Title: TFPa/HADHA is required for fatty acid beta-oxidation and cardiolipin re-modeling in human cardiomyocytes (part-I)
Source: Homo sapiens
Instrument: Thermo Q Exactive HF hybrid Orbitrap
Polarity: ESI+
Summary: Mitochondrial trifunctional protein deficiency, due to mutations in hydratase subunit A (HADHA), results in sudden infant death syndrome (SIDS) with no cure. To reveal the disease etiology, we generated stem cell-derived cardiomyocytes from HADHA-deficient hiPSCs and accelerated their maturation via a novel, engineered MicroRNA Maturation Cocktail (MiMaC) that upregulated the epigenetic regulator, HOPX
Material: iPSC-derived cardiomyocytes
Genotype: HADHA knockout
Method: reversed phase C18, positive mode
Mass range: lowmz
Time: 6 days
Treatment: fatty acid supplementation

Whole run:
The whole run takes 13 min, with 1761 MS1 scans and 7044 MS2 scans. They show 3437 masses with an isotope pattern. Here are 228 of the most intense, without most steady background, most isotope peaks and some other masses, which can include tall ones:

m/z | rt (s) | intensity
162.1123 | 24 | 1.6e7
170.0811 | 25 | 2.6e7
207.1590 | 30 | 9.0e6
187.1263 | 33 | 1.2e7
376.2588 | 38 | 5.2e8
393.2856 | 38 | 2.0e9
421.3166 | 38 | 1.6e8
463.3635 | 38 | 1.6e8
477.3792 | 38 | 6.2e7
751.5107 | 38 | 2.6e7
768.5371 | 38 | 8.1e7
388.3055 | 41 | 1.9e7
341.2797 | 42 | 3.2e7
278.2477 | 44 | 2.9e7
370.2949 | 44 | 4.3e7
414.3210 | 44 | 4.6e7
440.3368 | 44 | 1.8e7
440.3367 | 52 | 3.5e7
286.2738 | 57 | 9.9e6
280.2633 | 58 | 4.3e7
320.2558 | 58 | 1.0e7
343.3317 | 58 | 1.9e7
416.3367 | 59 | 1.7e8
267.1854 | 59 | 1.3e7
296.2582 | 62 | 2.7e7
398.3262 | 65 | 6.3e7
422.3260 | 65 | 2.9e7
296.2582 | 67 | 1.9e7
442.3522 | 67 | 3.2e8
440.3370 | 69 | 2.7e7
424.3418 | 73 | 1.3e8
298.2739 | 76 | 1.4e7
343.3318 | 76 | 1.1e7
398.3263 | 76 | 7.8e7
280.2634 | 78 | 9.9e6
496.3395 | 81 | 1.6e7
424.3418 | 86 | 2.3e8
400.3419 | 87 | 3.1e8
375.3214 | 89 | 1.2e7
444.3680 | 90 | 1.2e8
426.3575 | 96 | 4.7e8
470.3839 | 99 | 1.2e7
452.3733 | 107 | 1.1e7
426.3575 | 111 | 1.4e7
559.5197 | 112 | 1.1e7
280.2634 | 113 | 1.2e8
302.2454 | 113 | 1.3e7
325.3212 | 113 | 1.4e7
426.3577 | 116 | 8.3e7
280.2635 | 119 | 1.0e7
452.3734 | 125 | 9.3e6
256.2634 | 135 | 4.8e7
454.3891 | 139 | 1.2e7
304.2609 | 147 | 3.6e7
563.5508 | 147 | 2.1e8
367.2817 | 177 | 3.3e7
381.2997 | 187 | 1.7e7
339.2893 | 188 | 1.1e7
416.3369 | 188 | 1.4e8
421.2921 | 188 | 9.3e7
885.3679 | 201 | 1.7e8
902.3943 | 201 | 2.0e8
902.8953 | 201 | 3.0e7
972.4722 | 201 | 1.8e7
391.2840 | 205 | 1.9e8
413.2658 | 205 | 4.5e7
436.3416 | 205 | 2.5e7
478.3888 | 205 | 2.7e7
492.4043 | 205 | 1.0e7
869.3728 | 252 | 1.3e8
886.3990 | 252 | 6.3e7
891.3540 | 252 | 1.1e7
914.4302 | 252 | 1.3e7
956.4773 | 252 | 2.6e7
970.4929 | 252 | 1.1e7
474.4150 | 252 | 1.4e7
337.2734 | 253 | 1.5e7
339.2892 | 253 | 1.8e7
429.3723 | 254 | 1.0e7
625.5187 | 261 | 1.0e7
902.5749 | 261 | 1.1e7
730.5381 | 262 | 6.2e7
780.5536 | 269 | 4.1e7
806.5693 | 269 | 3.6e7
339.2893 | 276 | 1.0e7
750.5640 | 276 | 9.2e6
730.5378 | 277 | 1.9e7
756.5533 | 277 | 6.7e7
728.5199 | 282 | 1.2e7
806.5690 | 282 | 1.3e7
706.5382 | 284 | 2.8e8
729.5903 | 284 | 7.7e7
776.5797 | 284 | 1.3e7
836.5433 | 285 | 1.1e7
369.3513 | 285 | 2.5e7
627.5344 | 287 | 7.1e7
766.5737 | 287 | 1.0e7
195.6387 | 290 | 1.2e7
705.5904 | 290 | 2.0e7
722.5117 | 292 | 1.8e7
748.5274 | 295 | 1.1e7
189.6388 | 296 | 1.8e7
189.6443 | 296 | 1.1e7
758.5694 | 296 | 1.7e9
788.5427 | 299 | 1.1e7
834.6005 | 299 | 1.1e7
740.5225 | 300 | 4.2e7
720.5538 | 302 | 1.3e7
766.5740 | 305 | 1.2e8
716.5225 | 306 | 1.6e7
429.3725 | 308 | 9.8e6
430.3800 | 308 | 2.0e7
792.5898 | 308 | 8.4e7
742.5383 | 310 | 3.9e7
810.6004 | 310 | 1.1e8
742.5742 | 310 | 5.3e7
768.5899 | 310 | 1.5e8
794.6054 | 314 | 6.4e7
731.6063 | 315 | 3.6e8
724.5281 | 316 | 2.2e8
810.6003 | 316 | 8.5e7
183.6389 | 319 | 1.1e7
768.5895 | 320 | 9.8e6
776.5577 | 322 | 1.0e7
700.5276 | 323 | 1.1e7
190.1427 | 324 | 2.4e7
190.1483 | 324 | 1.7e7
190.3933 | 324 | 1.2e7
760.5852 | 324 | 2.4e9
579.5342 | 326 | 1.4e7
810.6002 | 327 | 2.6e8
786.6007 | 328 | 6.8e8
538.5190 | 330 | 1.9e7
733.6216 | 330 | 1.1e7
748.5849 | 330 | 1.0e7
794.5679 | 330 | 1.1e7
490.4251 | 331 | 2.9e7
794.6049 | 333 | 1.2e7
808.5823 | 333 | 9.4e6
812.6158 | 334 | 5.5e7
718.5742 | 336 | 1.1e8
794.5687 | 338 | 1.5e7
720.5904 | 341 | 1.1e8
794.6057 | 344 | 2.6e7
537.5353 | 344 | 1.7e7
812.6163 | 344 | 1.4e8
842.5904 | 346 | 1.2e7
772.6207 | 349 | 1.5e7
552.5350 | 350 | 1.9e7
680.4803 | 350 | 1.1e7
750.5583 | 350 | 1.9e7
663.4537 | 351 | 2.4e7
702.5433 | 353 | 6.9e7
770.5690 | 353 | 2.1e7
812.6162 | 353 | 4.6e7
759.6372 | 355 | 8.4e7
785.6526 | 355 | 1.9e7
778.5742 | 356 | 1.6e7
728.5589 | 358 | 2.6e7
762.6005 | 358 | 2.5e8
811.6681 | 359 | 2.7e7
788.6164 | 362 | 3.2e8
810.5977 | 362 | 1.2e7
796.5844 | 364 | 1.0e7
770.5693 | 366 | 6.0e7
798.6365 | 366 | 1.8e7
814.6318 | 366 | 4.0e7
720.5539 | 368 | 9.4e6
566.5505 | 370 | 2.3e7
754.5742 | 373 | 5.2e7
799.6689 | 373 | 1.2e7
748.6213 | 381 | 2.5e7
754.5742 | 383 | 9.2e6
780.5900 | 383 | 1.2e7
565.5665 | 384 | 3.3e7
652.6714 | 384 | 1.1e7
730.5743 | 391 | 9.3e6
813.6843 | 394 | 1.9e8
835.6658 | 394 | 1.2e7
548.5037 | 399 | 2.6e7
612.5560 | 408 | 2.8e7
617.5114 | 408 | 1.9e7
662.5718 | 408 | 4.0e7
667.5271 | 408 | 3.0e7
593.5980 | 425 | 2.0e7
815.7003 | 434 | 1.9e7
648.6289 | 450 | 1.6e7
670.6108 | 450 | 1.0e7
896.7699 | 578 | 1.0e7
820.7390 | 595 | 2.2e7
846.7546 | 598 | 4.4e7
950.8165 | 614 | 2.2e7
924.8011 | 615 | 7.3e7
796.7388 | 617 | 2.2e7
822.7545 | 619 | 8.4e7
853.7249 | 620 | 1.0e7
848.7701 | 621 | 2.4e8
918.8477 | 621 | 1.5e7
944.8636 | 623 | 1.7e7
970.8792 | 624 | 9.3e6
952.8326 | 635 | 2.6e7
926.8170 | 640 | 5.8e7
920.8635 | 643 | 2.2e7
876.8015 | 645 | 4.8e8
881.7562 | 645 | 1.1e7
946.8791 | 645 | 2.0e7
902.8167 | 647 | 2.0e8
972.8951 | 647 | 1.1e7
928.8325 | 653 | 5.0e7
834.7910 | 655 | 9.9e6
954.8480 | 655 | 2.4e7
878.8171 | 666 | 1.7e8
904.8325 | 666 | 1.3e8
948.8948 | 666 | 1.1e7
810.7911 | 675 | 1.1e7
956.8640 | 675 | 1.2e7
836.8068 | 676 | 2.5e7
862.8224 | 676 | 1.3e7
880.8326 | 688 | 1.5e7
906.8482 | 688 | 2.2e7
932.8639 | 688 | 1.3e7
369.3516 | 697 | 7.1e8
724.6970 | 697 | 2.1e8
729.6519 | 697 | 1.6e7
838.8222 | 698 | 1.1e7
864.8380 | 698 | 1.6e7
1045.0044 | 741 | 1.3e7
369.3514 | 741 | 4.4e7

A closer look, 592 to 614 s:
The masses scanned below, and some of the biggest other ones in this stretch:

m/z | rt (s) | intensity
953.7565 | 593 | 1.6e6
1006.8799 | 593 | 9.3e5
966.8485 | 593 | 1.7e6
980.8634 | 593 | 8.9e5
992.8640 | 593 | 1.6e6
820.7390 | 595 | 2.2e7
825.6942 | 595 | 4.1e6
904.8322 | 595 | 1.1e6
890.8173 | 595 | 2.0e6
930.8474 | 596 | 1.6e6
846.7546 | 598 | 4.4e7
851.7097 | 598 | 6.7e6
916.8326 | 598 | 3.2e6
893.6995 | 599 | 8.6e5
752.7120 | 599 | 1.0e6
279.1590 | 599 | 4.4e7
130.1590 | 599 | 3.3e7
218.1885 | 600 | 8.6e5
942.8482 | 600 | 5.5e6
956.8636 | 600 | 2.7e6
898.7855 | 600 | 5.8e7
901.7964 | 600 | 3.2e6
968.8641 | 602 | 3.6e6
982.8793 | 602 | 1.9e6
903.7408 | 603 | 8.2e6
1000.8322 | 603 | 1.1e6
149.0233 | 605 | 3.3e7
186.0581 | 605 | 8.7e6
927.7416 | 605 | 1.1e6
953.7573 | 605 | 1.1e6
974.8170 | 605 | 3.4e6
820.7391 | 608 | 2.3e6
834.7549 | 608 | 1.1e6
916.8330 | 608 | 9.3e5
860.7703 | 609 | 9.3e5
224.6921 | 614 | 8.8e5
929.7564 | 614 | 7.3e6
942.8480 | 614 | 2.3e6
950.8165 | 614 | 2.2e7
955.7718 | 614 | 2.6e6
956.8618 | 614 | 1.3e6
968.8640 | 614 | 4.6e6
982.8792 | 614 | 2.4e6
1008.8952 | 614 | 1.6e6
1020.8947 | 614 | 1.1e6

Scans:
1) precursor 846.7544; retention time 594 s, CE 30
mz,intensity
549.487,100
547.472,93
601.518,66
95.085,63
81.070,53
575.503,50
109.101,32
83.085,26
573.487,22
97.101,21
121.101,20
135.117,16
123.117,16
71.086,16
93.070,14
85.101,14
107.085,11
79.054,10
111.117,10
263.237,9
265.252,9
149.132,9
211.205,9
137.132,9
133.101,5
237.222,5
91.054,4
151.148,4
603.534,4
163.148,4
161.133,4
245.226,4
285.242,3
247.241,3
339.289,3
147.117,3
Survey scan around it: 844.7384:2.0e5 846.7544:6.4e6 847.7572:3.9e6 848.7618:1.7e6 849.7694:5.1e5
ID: Lipid: TG 50:3 (C53H96O6, [M+NH4]+). Only the total of carbons and double bonds is known.
Peak formulas, by exact mass: 71.086 = C5H11+; 79.054 = C6H7+; 81.070 = C6H9+; 83.085 = C6H11+; 85.101 = C6H13+; 91.054 = C7H7+; 93.070 = C7H9+; 95.085 = C7H11+; 97.101 = C7H13+; 107.085 = C8H11+; 109.101 = C8H13+; 111.117 = C8H15+; 121.101 = C9H13+; 123.117 = C9H15+; 133.101 = C10H13+; 135.117 = C10H15+; 137.132 = C10H17+; 149.132 = C11H17+; 151.148 = C11H19+; 211.205 = C14H27O+; 237.222 = C16H29O+; 263.237 = C18H31O+; 265.252 = C18H33O+; 547.472 = C35H63O4+; 549.487 = C35H65O4+; 573.487 = C37H65O4+; 575.503 = C37H67O4+; 601.518 = C39H69O4+; 603.534 = C39H71O4+

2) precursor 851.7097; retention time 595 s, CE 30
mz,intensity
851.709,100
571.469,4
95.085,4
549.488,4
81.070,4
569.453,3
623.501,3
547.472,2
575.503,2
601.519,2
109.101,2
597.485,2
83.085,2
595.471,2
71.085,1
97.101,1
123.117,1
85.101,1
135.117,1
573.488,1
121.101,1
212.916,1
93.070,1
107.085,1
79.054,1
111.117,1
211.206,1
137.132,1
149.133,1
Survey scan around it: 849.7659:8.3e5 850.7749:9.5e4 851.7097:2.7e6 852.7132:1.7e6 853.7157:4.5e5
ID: Appears at about the same time as scan 1, and together they fit one molecule, C53H96O6, as [M+NH4]+ there and [M+Na]+ here. So this ion is probably C53H96NaO6+.
Peak formulas, by exact mass: 71.085 = C5H11+; 79.054 = C6H7+; 81.070 = C6H9+; 83.085 = C6H11+; 85.101 = C6H13+; 93.070 = C7H9+; 95.085 = C7H11+; 97.101 = C7H13+; 107.085 = C8H11+; 109.101 = C8H13+; 111.117 = C8H15+; 121.101 = C9H13+; 123.117 = C9H15+; 135.117 = C10H15+; 137.132 = C10H17+; 149.133 = C11H17+; 211.206 = C14H27O+; 547.472 = C35H63O4+; 549.488 = C35H65O4+; 569.453 = C35H62NaO4+; 571.469 = C35H64NaO4+; 573.488 = C37H65O4+; 575.503 = C37H67O4+; 595.471 = C37H64NaO4+; 597.485 = C37H66NaO4+; 601.519 = C39H69O4+; 623.501 = C39H68NaO4+; 851.709 = precursor

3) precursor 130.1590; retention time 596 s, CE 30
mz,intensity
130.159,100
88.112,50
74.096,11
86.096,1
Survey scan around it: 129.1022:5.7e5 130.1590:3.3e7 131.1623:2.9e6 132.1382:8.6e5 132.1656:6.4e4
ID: Ion formula C8H20N+; adduct and structure open. (p = 1.00). Likely class: Organonitrogen compounds.
Peak formulas, by exact mass: 74.096 = C4H12N+ (loss of C4H8); 88.112 = C5H14N+ (loss of C3H6); 130.159 = precursor

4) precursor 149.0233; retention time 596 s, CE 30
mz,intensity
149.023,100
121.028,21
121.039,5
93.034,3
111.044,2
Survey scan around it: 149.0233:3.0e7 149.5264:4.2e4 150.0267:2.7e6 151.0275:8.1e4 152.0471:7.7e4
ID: Ion formula C8H5O3+; adduct and structure open. (p = 1.00).
Peak formulas, by exact mass: 93.034 = C6H5O+ (loss of C2O2); 121.028 = C7H5O2+ (loss of CO); 149.023 = precursor

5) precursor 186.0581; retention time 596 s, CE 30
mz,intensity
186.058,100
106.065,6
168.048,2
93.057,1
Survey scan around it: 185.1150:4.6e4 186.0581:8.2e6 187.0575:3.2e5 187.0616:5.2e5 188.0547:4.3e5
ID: Best ion formula, uncertain: C8H12NO2S+. The call may need more than this one scan. (p = 0.82).
Peak formulas, by exact mass: 93.057 = C6H7N+•; 106.065 = C7H8N+ (loss of CH4O2S); 168.048 = C8H10NOS+ (loss of H2O); 186.058 = precursor

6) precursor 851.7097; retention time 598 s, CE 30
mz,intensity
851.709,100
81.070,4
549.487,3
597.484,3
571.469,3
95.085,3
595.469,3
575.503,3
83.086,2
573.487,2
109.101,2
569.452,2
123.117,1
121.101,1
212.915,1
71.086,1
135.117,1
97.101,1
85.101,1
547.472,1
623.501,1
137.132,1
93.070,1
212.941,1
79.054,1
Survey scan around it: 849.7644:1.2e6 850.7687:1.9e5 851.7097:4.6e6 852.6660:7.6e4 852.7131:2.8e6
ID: Comes out with scan 1, and together they fit one molecule, C53H96O6, as [M+NH4]+ there and [M+Na]+ here. That would make the ion C53H96NaO6+.
Peak formulas, by exact mass: 71.086 = C5H11+; 79.054 = C6H7+; 81.070 = C6H9+; 83.086 = C6H11+; 85.101 = C6H13+; 93.070 = C7H9+; 95.085 = C7H11+; 97.101 = C7H13+; 109.101 = C8H13+; 121.101 = C9H13+; 123.117 = C9H15+; 135.117 = C10H15+; 137.132 = C10H17+; 547.472 = C35H63O4+; 571.469 = C35H64NaO4+; 573.487 = C37H65O4+; 575.503 = C37H67O4+; 595.469 = C37H64NaO4+; 597.484 = C37H66NaO4+; 623.501 = C39H68NaO4+; 851.709 = precursor

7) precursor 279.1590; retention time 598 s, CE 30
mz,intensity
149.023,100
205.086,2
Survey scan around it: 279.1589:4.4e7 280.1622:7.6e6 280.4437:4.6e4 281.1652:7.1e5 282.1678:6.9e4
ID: [M+H]+ of C16H22O4; a weak lead is Dibutyl phthalate, CCCCOC(=O)c1ccccc1C(=O)OCCCC or something close to it. (p = 0.57). Likely class: Benzene and substituted derivatives.
Peak formulas, by exact mass: 149.023 = C8H5O3+ (loss of C8H18O)
Ranked candidates for C16H22O4 [M+H]+: 0.44 Dibutyl phthalate, CCCCOC(=O)c1ccccc1C(=O)OCCCC; 0.05 Octyl hydrogen phthalate, CCCCCCCCOC(=O)c1ccccc1C(=O)O; 0.05 Diisobutyl phthalate, CC(C)COC(=O)c1ccccc1C(=O)OCC(C)C; 0.03 MEHP, CCCCC(CC)COC(=O)c1ccccc1C(=O)O; 0.43 something else

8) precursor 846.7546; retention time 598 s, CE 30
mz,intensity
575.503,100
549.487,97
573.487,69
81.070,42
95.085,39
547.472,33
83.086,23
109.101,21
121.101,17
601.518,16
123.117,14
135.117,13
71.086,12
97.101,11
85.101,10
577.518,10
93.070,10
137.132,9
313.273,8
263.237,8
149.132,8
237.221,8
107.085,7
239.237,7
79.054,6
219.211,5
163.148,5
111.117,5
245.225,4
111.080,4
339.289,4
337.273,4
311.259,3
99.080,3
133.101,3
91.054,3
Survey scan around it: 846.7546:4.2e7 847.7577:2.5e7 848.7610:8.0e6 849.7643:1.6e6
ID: triacylglycerol; TG 50:3; C53H96O6; [M+NH4]+.
Peak formulas, by exact mass: 71.086 = C5H11+; 79.054 = C6H7+; 81.070 = C6H9+; 83.086 = C6H11+; 85.101 = C6H13+; 93.070 = C7H9+; 95.085 = C7H11+; 97.101 = C7H13+; 107.085 = C8H11+; 109.101 = C8H13+; 111.117 = C8H15+; 121.101 = C9H13+; 123.117 = C9H15+; 135.117 = C10H15+; 137.132 = C10H17+; 149.132 = C11H17+; 163.148 = C12H19+; 219.211 = C16H27+; 237.221 = C16H29O+; 239.237 = C16H31O+; 245.225 = C18H29+; 263.237 = C18H31O+; 313.273 = C19H37O3+; 547.472 = C35H63O4+; 549.487 = C35H65O4+; 573.487 = C37H65O4+; 575.503 = C37H67O4+; 577.518 = C37H69O4+; 601.518 = C39H69O4+

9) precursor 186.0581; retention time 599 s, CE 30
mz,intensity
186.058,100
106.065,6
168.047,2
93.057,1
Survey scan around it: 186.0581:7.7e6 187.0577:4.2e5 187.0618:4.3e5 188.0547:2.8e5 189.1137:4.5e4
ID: Best ion formula, uncertain: C8H12NO2S+. The call may need more than this one scan. (p = 0.74).
Peak formulas, by exact mass: 93.057 = C6H7N+•; 106.065 = C7H8N+ (loss of CH4O2S); 168.047 = C8H10NOS+ (loss of H2O); 186.058 = precursor

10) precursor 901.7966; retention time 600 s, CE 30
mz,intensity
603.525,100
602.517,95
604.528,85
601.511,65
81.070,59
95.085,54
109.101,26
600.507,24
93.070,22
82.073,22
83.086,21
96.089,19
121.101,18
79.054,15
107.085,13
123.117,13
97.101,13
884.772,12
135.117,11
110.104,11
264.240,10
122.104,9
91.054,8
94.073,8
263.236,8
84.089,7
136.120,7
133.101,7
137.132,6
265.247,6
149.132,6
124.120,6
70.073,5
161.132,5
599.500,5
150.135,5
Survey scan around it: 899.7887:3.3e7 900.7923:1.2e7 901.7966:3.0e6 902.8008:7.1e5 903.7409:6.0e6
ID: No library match. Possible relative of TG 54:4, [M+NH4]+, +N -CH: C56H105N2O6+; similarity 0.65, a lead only. Formula: undetermined. Small ions: 161.132 C12H17+, 149.132 C11H17+, 135.117 C10H15+, 133.101 C10H13+, 123.117 C9H15+, 121.101 C9H13+, 109.101 C8H13+, 107.085 C8H11+, 97.101 C7H13+, 95.085 C7H11+, 93.070 C7H9+, 91.054 C7H7+, 83.086 C6H11+, 81.070 C6H9+, 79.054 C6H7+.

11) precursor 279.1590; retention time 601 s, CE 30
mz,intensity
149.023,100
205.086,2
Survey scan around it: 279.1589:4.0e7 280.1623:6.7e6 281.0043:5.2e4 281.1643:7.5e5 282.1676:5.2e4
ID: [M+H]+ of C16H22O4; a weak lead is Dibutyl phthalate, CCCCOC(=O)c1ccccc1C(=O)OCCCC or something close to it. (p = 0.62). Likely class: Benzene and substituted derivatives.
Peak formulas, by exact mass: 149.023 = C8H5O3+ (loss of C8H18O)
Ranked candidates for C16H22O4 [M+H]+: 0.44 Dibutyl phthalate, CCCCOC(=O)c1ccccc1C(=O)OCCCC; 0.06 Diisobutyl phthalate, CC(C)COC(=O)c1ccccc1C(=O)OCC(C)C; 0.05 Octyl hydrogen phthalate, CCCCCCCCOC(=O)c1ccccc1C(=O)O; 0.45 something else

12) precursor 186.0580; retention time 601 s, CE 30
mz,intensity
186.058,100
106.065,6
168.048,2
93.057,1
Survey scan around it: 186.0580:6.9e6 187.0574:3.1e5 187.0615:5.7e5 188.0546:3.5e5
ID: Best ion formula, uncertain: C8H12NO2S+. The call may need more than this one scan. (p = 0.66).
Peak formulas, by exact mass: 93.057 = C6H7N+•; 106.065 = C7H8N+ (loss of CH4O2S); 168.048 = C8H10NOS+ (loss of H2O); 186.058 = precursor

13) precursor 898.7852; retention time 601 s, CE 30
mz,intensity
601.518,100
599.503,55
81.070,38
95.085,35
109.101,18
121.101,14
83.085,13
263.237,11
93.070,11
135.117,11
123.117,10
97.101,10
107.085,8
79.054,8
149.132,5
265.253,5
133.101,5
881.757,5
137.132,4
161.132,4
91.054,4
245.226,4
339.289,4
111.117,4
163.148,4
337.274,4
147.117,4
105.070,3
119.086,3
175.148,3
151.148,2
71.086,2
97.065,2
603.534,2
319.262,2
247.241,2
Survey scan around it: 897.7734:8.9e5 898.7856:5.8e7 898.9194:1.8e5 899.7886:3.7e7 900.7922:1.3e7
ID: [M+NH4]+ of TG 54:5, C57H100O6 (rule-based lipid annotation). Only the total of carbons and double bonds is known.
Peak formulas, by exact mass: 79.054 = C6H7+; 81.070 = C6H9+; 83.085 = C6H11+; 91.054 = C7H7+; 93.070 = C7H9+; 95.085 = C7H11+; 97.101 = C7H13+; 107.085 = C8H11+; 109.101 = C8H13+; 121.101 = C9H13+; 123.117 = C9H15+; 133.101 = C10H13+; 135.117 = C10H15+; 137.132 = C10H17+; 149.132 = C11H17+; 161.132 = C12H17+; 263.237 = C18H31O+; 265.253 = C18H33O+; 599.503 = C39H67O4+; 601.518 = C39H69O4+; 881.757 = C57H101O6+ (loss of NH3)

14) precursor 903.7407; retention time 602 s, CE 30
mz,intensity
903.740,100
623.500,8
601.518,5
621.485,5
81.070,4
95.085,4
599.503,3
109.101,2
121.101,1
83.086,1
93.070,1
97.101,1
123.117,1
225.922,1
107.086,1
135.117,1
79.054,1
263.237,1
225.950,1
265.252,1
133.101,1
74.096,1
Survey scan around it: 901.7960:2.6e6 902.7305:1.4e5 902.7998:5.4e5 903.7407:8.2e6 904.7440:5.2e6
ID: Likely formula C57H100O6 ([M+Na]+, ion C57H100NaO6+). (p = 0.98).
Peak formulas, by exact mass: 79.054 = C6H7+; 81.070 = C6H9+; 83.086 = C6H11+; 93.070 = C7H9+; 95.085 = C7H11+; 97.101 = C7H13+; 107.086 = C8H11+; 109.101 = C8H13+; 121.101 = C9H13+; 123.117 = C9H15+; 133.101 = C10H13+; 135.117 = C10H15+; 263.237 = C18H31O+; 265.252 = C18H33O+; 599.503 = C39H67O4+; 621.485 = C39H66NaO4+; 623.500 = C39H68NaO4+; 903.740 = precursor

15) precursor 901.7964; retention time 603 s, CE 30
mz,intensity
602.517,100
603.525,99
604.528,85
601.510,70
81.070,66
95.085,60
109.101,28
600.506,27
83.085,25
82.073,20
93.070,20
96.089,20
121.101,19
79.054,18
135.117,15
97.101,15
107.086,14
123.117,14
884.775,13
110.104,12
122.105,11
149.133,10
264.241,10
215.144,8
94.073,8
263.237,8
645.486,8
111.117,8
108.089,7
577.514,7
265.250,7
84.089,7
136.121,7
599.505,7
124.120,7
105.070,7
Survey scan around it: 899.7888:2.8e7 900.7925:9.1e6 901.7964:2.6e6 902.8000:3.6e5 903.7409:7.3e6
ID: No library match. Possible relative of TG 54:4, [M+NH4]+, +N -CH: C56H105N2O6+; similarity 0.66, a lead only. Formula: undetermined. Small ions: 149.133 C11H17+, 135.117 C10H15+, 123.117 C9H15+, 121.101 C9H13+, 111.117 C8H15+, 109.101 C8H13+, 107.086 C8H11+, 105.070 C8H9+, 97.101 C7H13+, 95.085 C7H11+, 93.070 C7H9+, 83.085 C6H11+, 81.070 C6H9+, 79.054 C6H7+.

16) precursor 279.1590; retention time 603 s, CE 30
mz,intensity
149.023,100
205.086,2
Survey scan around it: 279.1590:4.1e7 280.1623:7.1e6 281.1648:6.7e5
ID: [M+H]+ of C16H22O4; a weak lead is Dibutyl phthalate, CCCCOC(=O)c1ccccc1C(=O)OCCCC or something close to it. (p = 0.59). Likely class: Benzene and substituted derivatives.
Peak formulas, by exact mass: 149.023 = C8H5O3+ (loss of C8H18O)
Ranked candidates for C16H22O4 [M+H]+: 0.44 Dibutyl phthalate, CCCCOC(=O)c1ccccc1C(=O)OCCCC; 0.05 Diisobutyl phthalate, CC(C)COC(=O)c1ccccc1C(=O)OCC(C)C; 0.05 Octyl hydrogen phthalate, CCCCCCCCOC(=O)c1ccccc1C(=O)O; 0.46 something else

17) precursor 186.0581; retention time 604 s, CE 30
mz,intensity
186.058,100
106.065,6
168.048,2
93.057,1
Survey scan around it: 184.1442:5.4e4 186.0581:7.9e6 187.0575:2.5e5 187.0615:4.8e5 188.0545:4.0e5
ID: Best ion formula, uncertain: C8H12NO2S+. The call may need more than this one scan. (p = 0.82).
Peak formulas, by exact mass: 93.057 = C6H7N+•; 106.065 = C7H8N+ (loss of CH4O2S); 168.048 = C8H10NOS+ (loss of H2O); 186.058 = precursor

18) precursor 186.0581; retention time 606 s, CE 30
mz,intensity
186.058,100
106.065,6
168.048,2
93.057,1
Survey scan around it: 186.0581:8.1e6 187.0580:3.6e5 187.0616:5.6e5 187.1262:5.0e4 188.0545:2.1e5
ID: Best ion formula, uncertain: C8H12NO2S+. The call may need more than this one scan. (p = 0.81).
Peak formulas, by exact mass: 93.057 = C6H7N+•; 106.065 = C7H8N+ (loss of CH4O2S); 168.048 = C8H10NOS+ (loss of H2O); 186.058 = precursor

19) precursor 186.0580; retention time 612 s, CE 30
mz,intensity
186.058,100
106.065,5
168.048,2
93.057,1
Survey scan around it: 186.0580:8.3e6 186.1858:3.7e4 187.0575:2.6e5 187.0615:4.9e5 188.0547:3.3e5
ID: Best ion formula, uncertain: C8H12NO2S+. The call may need more than this one scan. (p = 0.71).
Peak formulas, by exact mass: 93.057 = C6H7N+•; 106.065 = C7H8N+ (loss of CH4O2S); 168.048 = C8H10NOS+ (loss of H2O); 186.058 = precursor

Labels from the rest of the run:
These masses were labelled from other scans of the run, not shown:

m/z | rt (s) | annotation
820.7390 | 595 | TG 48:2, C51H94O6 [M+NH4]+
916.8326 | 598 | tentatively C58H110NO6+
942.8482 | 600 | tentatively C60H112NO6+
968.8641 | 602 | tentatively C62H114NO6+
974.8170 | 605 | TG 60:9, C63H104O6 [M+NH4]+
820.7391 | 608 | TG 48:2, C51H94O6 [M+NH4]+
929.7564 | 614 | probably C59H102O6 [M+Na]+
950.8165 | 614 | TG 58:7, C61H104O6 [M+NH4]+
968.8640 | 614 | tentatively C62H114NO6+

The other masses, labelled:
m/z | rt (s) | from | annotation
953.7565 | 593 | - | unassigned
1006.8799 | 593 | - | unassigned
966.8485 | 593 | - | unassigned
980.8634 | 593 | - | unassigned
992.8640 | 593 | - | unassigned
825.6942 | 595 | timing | probably [M+Na]+ of the molecule that gives 820.7390 (TG 48:2)
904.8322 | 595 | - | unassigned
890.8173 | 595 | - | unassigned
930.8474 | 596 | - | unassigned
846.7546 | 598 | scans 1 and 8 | TG 50:3, C53H96O6 [M+NH4]+
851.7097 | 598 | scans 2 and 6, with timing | probably [M+Na]+ of the molecule that gives 846.7546 (TG 50:3)
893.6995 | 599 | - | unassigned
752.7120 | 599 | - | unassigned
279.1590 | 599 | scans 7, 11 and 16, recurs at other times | tentatively Dibutyl phthalate or an isomer, C16H22O4 [M+H]+, usually a lab contaminant (perhaps background, or a peak's tail)
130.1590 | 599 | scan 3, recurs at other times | C8H20N+ (perhaps background, or a peak's tail)
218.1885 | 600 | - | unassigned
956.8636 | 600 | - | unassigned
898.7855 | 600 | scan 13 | TG 54:5, C57H100O6 [M+NH4]+
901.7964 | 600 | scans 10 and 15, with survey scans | probably an isotope peak of 898.7855
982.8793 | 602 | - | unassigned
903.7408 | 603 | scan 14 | probably C57H100O6 [M+Na]+
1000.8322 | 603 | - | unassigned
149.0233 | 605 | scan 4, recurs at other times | C8H5O3+ (perhaps background, or a peak's tail)
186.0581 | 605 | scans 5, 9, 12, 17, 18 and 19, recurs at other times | tentatively C8H12NO2S+ (perhaps background, or a peak's tail)
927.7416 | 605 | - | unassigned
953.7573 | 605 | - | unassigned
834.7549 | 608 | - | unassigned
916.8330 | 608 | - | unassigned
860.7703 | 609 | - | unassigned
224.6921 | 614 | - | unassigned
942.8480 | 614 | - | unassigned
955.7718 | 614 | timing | probably [M+Na]+ of the molecule that gives 950.8165 (TG 58:7)
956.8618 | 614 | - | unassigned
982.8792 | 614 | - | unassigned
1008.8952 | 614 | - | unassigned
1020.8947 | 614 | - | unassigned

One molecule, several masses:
- At 595 s, 2 masses probably come from one molecule, TG 48:2 (C51H94O6): 820.7390 [M+NH4]+ and 825.6942 [M+Na]+.
- At 598 s, 2 masses probably come from one molecule, TG 50:3 (C53H96O6): 846.7546 [M+NH4]+ and 851.7097 [M+Na]+.
- At 614 s, 2 masses probably come from one molecule, TG 58:7 (C61H104O6): 950.8165 [M+NH4]+ and 955.7718 [M+Na]+.